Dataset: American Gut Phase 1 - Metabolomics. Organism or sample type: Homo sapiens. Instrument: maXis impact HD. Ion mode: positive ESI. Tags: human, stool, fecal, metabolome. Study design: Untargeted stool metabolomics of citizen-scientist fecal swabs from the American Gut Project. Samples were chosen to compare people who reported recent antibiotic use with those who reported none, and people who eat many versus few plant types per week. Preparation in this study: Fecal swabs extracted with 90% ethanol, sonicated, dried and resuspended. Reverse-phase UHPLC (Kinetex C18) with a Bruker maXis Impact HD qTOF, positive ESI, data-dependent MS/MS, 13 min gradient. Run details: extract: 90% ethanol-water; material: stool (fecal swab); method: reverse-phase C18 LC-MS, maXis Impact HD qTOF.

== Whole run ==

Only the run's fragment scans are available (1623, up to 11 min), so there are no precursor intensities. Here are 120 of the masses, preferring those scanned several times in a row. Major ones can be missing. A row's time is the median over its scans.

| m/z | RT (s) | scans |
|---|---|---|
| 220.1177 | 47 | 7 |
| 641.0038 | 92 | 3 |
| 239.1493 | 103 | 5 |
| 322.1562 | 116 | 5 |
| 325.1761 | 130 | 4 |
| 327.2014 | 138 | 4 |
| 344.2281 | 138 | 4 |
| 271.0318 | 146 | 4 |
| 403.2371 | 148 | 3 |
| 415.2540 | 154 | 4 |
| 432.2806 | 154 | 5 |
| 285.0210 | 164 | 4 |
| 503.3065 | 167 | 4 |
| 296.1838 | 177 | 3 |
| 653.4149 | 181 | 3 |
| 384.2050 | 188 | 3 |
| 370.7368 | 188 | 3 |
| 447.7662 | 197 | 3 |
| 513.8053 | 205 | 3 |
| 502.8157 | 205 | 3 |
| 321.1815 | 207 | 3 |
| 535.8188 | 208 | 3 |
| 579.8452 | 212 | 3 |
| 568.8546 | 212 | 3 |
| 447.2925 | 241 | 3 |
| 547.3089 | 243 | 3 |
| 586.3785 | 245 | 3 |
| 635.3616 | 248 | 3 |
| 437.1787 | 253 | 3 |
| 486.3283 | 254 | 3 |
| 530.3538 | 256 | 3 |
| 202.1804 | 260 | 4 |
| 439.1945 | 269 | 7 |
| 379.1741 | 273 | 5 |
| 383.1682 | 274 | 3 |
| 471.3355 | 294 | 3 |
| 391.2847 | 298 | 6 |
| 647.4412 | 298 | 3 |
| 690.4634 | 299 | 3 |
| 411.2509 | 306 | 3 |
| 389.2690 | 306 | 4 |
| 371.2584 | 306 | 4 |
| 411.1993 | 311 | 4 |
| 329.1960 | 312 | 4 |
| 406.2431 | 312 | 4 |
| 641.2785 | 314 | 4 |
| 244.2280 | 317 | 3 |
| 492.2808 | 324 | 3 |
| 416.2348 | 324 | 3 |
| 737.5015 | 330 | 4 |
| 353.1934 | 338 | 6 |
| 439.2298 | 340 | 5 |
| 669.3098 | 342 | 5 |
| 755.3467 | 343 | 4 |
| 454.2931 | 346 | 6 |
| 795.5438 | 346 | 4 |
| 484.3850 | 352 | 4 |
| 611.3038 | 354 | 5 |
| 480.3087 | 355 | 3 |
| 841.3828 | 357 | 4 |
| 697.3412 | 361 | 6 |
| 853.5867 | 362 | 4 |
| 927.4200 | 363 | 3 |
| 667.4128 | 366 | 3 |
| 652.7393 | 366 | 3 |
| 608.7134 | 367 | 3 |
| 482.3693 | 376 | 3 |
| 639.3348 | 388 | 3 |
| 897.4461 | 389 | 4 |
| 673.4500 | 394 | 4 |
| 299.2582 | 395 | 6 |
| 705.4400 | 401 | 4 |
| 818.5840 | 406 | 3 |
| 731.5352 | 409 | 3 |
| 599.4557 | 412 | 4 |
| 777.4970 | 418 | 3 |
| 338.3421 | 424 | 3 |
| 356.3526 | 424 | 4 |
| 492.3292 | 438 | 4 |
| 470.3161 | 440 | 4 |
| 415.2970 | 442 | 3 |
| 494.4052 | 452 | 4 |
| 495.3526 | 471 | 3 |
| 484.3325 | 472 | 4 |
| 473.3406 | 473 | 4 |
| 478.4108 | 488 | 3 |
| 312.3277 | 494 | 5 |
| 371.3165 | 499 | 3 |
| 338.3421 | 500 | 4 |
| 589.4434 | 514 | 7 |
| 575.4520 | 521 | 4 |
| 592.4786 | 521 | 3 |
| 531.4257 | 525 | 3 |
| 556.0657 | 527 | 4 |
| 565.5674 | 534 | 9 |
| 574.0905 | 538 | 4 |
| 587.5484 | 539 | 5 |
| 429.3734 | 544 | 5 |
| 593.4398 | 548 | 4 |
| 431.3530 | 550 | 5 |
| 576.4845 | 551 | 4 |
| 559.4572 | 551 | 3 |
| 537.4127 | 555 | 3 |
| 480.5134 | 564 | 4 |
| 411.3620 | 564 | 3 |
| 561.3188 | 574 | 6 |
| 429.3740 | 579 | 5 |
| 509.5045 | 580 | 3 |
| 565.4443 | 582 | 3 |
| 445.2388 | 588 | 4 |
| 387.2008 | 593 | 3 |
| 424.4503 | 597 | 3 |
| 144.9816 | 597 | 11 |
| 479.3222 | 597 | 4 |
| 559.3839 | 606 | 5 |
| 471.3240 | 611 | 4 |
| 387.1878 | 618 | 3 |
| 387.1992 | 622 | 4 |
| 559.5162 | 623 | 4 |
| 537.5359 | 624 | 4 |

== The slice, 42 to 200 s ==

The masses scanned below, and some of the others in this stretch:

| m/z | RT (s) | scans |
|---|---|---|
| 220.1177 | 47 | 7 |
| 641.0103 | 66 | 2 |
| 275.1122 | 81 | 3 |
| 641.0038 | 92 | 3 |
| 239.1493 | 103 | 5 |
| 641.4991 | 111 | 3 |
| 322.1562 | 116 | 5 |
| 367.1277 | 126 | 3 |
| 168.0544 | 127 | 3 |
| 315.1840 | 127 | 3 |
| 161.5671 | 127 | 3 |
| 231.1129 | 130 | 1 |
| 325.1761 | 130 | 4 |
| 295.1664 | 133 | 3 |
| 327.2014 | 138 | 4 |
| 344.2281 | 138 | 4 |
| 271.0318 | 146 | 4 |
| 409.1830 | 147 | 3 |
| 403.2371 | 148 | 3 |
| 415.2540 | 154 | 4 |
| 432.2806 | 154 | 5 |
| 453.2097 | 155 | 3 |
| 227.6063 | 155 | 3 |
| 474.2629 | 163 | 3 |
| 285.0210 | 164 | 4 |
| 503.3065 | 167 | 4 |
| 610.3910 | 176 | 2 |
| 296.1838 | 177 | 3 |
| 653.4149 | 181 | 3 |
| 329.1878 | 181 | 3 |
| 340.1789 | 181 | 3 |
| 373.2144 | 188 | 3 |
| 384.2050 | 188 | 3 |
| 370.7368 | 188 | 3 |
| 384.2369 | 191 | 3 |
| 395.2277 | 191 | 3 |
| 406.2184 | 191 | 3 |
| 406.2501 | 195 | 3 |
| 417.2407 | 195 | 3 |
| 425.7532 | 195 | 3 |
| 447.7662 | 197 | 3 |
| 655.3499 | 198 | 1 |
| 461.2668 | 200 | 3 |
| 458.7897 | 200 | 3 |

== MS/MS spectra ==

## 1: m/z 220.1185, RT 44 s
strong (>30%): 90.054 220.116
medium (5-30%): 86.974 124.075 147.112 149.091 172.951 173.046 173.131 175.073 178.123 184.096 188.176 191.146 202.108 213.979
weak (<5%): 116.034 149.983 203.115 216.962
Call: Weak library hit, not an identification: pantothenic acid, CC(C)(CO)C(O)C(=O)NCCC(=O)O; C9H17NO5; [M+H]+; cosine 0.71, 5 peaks. Formula candidates: C9H18NO5+, score 0.88. The first would be C9H17NO5 as [M+H]+. If C9H18NO5+: fragment formulas: 202.108 C9H16NO4+, 184.096 C9H14NO3+, 124.075 C7H10NO+, 116.034 C4H6NO3+, 90.054 C3H8NO2+. Precursor loses H2O to 202.108.

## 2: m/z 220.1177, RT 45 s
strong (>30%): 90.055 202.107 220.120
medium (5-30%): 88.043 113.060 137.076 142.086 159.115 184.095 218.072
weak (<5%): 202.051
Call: Likely pantothenic acid, CC(C)(CO)C(O)C(=O)NCCC(=O)O (C9H17NO5, [M+H]+).
Possible structures for C9H17NO5 [M+H]+ (probability):
pantothenic acid, CC(C)(CO)C(O)C(=O)NCCC(=O)O, p=88%
none of these, p=12%
Annotated peaks:
90.055 C3H8NO2+
113.060 C6H9O2+
142.086 C7H12NO2+
202.107 C9H16NO4+
220.120 precursor

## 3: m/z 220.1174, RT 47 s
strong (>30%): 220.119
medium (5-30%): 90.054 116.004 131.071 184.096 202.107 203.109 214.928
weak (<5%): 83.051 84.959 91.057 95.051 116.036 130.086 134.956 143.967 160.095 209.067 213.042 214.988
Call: Ion C9H18NO5+, likely [M+H]+ of C9H17NO5; structure open.

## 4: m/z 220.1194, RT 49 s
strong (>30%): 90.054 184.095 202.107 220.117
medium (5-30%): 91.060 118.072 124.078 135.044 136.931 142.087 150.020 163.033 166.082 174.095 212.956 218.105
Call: Likely pantothenic acid, CC(C)(CO)C(O)C(=O)NCCC(=O)O (C9H17NO5, [M+H]+). A better scan would help confirm this.
Possible structures for C9H17NO5 [M+H]+ (probability):
pantothenic acid, CC(C)(CO)C(O)C(=O)NCCC(=O)O, p=85%
none of these, p=15%
Annotated peaks:
90.054 C3H8NO2+
135.044 C8H7O2+
142.087 C7H12NO2+
202.107 C9H16NO4+
220.117 precursor

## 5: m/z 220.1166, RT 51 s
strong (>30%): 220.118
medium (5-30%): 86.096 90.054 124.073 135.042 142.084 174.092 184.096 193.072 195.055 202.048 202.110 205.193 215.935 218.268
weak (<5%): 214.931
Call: Best ion formula, uncertain: C9H18NO5+.

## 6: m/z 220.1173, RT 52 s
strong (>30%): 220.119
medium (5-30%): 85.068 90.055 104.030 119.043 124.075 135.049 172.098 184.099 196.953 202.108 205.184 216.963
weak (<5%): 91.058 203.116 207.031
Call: Ion C9H18NO5+, likely [M+H]+ of C9H17NO5; structure open.

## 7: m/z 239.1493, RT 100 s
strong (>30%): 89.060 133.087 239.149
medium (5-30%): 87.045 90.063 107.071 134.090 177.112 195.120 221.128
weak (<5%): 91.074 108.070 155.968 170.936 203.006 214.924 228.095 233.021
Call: Likely pentaethylene glycol, OCCOCCOCCOCCOCCO (C10H22O6, [M+H]+). A better scan would help confirm this.
Possible structures for C10H22O6 [M+H]+ (probability):
pentaethylene glycol, OCCOCCOCCOCCOCCO, p=86%
none of these, p=14%
Annotated peaks:
87.045 C4H7O2+
89.060 C4H9O2+
177.112 C8H17O4+
239.149 precursor

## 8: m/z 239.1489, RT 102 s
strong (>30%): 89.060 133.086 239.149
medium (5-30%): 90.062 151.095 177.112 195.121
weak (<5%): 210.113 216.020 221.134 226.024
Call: Likely pentaethylene glycol, OCCOCCOCCOCCOCCO (C10H22O6, [M+H]+). A better scan would help confirm this.
Possible structures for C10H22O6 [M+H]+ (probability):
pentaethylene glycol, OCCOCCOCCOCCOCCO, p=86%
none of these, p=14%
Annotated peaks:
89.060 C4H9O2+
177.112 C8H17O4+
239.149 precursor

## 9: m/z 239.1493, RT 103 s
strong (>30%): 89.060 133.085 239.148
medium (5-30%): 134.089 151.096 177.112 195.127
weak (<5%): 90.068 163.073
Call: Likely pentaethylene glycol, OCCOCCOCCOCCOCCO (C10H22O6, [M+H]+).
Possible structures for C10H22O6 [M+H]+ (probability):
pentaethylene glycol, OCCOCCOCCOCCOCCO, p=74%
none of these, p=26%
Annotated peaks:
89.060 C4H9O2+
151.096 C6H15O4+
177.112 C8H17O4+
239.148 precursor

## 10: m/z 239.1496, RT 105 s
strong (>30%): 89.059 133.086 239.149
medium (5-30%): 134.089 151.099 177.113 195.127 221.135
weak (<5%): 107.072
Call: Likely pentaethylene glycol, OCCOCCOCCOCCOCCO (C10H22O6, [M+H]+).
Possible structures for C10H22O6 [M+H]+ (probability):
pentaethylene glycol, OCCOCCOCCOCCOCCO, p=75%
none of these, p=25%
Annotated peaks:
89.059 C4H9O2+
177.113 C8H17O4+
239.149 precursor

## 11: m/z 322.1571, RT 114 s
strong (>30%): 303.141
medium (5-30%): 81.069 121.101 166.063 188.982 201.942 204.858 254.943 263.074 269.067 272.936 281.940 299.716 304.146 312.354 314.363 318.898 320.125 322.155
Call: Best ion formula, uncertain: C19H20N3O2+. A better scan would help confirm this.

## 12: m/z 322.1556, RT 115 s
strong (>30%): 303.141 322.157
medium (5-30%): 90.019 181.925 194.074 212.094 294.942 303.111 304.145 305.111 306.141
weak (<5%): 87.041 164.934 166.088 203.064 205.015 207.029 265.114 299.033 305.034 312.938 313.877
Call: Best ion formula, uncertain: C19H20N3O2+. A better scan would help confirm this.

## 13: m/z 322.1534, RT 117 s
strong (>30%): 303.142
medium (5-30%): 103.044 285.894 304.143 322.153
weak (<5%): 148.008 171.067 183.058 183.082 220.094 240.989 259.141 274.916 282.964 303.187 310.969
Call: Best ion formula, uncertain: C19H20N3O2+. A better scan would help confirm this.

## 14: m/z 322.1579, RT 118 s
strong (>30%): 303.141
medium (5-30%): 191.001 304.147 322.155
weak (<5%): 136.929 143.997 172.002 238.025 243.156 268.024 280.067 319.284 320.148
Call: Formula candidates: C16H24N3O2S+, score 0.11.

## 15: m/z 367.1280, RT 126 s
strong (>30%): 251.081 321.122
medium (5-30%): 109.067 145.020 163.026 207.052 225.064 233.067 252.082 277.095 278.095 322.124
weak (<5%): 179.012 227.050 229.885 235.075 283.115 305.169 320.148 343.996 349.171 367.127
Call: Best ion formula, uncertain: C20H19N2O5+. A better scan would help confirm this.
Annotated peaks:
207.052 C10H9NO4+•
233.067 C12H11NO4+•
235.075 C16H11O2+
251.081 C15H11N2O2+
277.095 C14H15NO5+•
278.095 C18H14O3+•
321.122 C19H17N2O3+
367.127 precursor

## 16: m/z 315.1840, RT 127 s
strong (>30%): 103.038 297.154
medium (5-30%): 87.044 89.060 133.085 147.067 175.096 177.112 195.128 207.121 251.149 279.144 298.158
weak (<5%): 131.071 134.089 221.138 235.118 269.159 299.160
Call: Probably not a sample metabolite as such: magnesium adduct ion, MgC15H31O3S+.

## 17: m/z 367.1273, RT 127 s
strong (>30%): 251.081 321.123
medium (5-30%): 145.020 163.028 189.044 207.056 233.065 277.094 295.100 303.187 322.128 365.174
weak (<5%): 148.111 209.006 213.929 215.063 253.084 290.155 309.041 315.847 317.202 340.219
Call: Best ion formula, uncertain: C20H19N2O5+. A better scan would help confirm this.
Annotated peaks:
207.056 C13H7N2O+
251.081 C15H11N2O2+
277.094 C14H15NO5+•
321.123 C19H17N2O3+

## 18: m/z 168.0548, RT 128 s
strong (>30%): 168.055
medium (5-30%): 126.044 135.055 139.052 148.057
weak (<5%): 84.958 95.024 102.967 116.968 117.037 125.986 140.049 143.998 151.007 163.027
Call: Precursor loses C2H2O to 126.044.

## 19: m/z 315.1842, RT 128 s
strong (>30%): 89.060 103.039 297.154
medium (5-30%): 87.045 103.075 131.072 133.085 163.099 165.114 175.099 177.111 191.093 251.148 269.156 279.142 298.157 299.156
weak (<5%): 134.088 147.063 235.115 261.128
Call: Probably not a sample metabolite as such: magnesium adduct ion, MgC15H31O3S+.

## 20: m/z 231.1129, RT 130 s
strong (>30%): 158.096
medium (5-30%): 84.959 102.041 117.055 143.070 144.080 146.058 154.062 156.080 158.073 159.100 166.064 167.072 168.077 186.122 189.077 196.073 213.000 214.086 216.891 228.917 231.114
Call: Ion C13H15N2O2+, likely [M+H]+ of C13H14N2O2; structure open.
Possible structures for C13H14N2O2 [M+H]+ (probability):
Tetrahydroharman-3-carboxylic acid, CC1NC(C(=O)O)Cc2c1[nH]c1ccccc21, p=38%
CC1NC(C(=O)O)Cc2c[nH]c3cccc1c23 (in silico), p=3%
none of these, p=59%
Annotated peaks:
156.080 C11H10N+
158.096 C11H12N+
166.064 C12H8N+
214.086 C13H12NO2+
231.114 precursor

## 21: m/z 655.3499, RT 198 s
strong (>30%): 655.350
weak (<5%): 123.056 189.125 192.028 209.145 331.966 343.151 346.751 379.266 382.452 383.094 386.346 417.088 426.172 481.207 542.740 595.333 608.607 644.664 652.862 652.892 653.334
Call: Best ion formula, uncertain: C28H56NaO15+. Another ion of the same compound would help confirm this.

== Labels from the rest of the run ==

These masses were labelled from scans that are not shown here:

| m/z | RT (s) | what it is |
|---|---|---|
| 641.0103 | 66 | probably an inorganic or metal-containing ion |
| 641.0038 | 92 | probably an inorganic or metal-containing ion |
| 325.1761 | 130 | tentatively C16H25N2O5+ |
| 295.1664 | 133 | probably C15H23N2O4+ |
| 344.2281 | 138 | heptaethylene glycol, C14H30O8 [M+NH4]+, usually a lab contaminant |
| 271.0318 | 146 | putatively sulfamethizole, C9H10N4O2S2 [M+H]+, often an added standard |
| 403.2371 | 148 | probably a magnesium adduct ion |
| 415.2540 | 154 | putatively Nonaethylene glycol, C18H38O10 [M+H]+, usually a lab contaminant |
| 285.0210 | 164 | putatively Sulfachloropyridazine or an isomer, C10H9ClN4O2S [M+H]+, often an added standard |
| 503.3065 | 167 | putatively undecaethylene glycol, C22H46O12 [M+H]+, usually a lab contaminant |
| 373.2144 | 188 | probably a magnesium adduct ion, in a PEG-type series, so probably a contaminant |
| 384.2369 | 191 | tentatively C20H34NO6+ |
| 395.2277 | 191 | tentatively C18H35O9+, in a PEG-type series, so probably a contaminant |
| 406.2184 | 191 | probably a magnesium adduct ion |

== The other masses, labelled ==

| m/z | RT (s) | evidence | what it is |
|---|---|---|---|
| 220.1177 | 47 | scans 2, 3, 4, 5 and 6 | likely pantothenic acid, C9H17NO5 [M+H]+ |
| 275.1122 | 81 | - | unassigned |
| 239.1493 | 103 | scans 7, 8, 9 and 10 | likely pentaethylene glycol, C10H22O6 [M+H]+, usually a lab contaminant |
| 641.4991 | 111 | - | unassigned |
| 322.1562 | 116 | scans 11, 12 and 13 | tentatively C19H20N3O2+ |
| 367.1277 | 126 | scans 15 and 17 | tentatively C20H19N2O5+ |
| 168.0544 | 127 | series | probably a PEG-type polymer or detergent, in a series 44.026 Da apart in neutral mass |
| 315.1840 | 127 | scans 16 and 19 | probably a magnesium adduct ion |
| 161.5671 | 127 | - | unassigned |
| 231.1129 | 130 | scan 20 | probably C13H14N2O2 [M+H]+ |
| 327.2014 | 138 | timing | probably [M+H]+ of the molecule that gives 344.2281 (heptaethylene glycol), usually a lab contaminant |
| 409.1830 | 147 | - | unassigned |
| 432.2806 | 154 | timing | probably [M+NH4]+ of the molecule that gives 415.2540 (putatively Nonaethylene glycol), usually a lab contaminant |
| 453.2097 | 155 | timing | probably [M+K]+ of the molecule that gives 415.2540 (putatively Nonaethylene glycol), usually a lab contaminant |
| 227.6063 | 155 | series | probably a PEG-type polymer or detergent, in a series 44.026 Da apart in neutral mass |
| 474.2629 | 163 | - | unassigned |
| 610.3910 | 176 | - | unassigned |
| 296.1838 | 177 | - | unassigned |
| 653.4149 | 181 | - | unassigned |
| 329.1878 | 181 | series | probably a PEG-type polymer or detergent, in a series 44.026 Da apart in neutral mass |
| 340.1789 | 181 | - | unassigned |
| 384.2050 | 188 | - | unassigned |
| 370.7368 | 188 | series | probably a PEG-type polymer or detergent, in a series 44.026 Da apart in neutral mass |
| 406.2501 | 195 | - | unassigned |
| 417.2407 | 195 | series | probably a PEG-type polymer or detergent, in a series 44.026 Da apart in neutral mass |
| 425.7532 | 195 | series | probably a PEG-type polymer or detergent, in a series 44.026 Da apart in neutral mass |
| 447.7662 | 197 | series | probably a PEG-type polymer or detergent, in a series 44.026 Da apart in neutral mass |
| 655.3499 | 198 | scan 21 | tentatively C28H56NaO15+ |
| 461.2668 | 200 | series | probably a PEG-type polymer or detergent, in a series 44.026 Da apart in neutral mass |
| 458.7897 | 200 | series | probably a PEG-type polymer or detergent, in a series 44.026 Da apart in neutral mass |

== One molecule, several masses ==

- At 138 s, 2 masses probably come from one molecule, heptaethylene glycol (C14H30O8), usually a lab contaminant: 344.2281 [M+NH4]+ and 327.2014 [M+H]+.
- At 154 s, 3 masses probably come from one molecule, putatively Nonaethylene glycol (C18H38O10), usually a lab contaminant: 415.2540 [M+H]+, 432.2806 [M+NH4]+ and 453.2097 [M+K]+.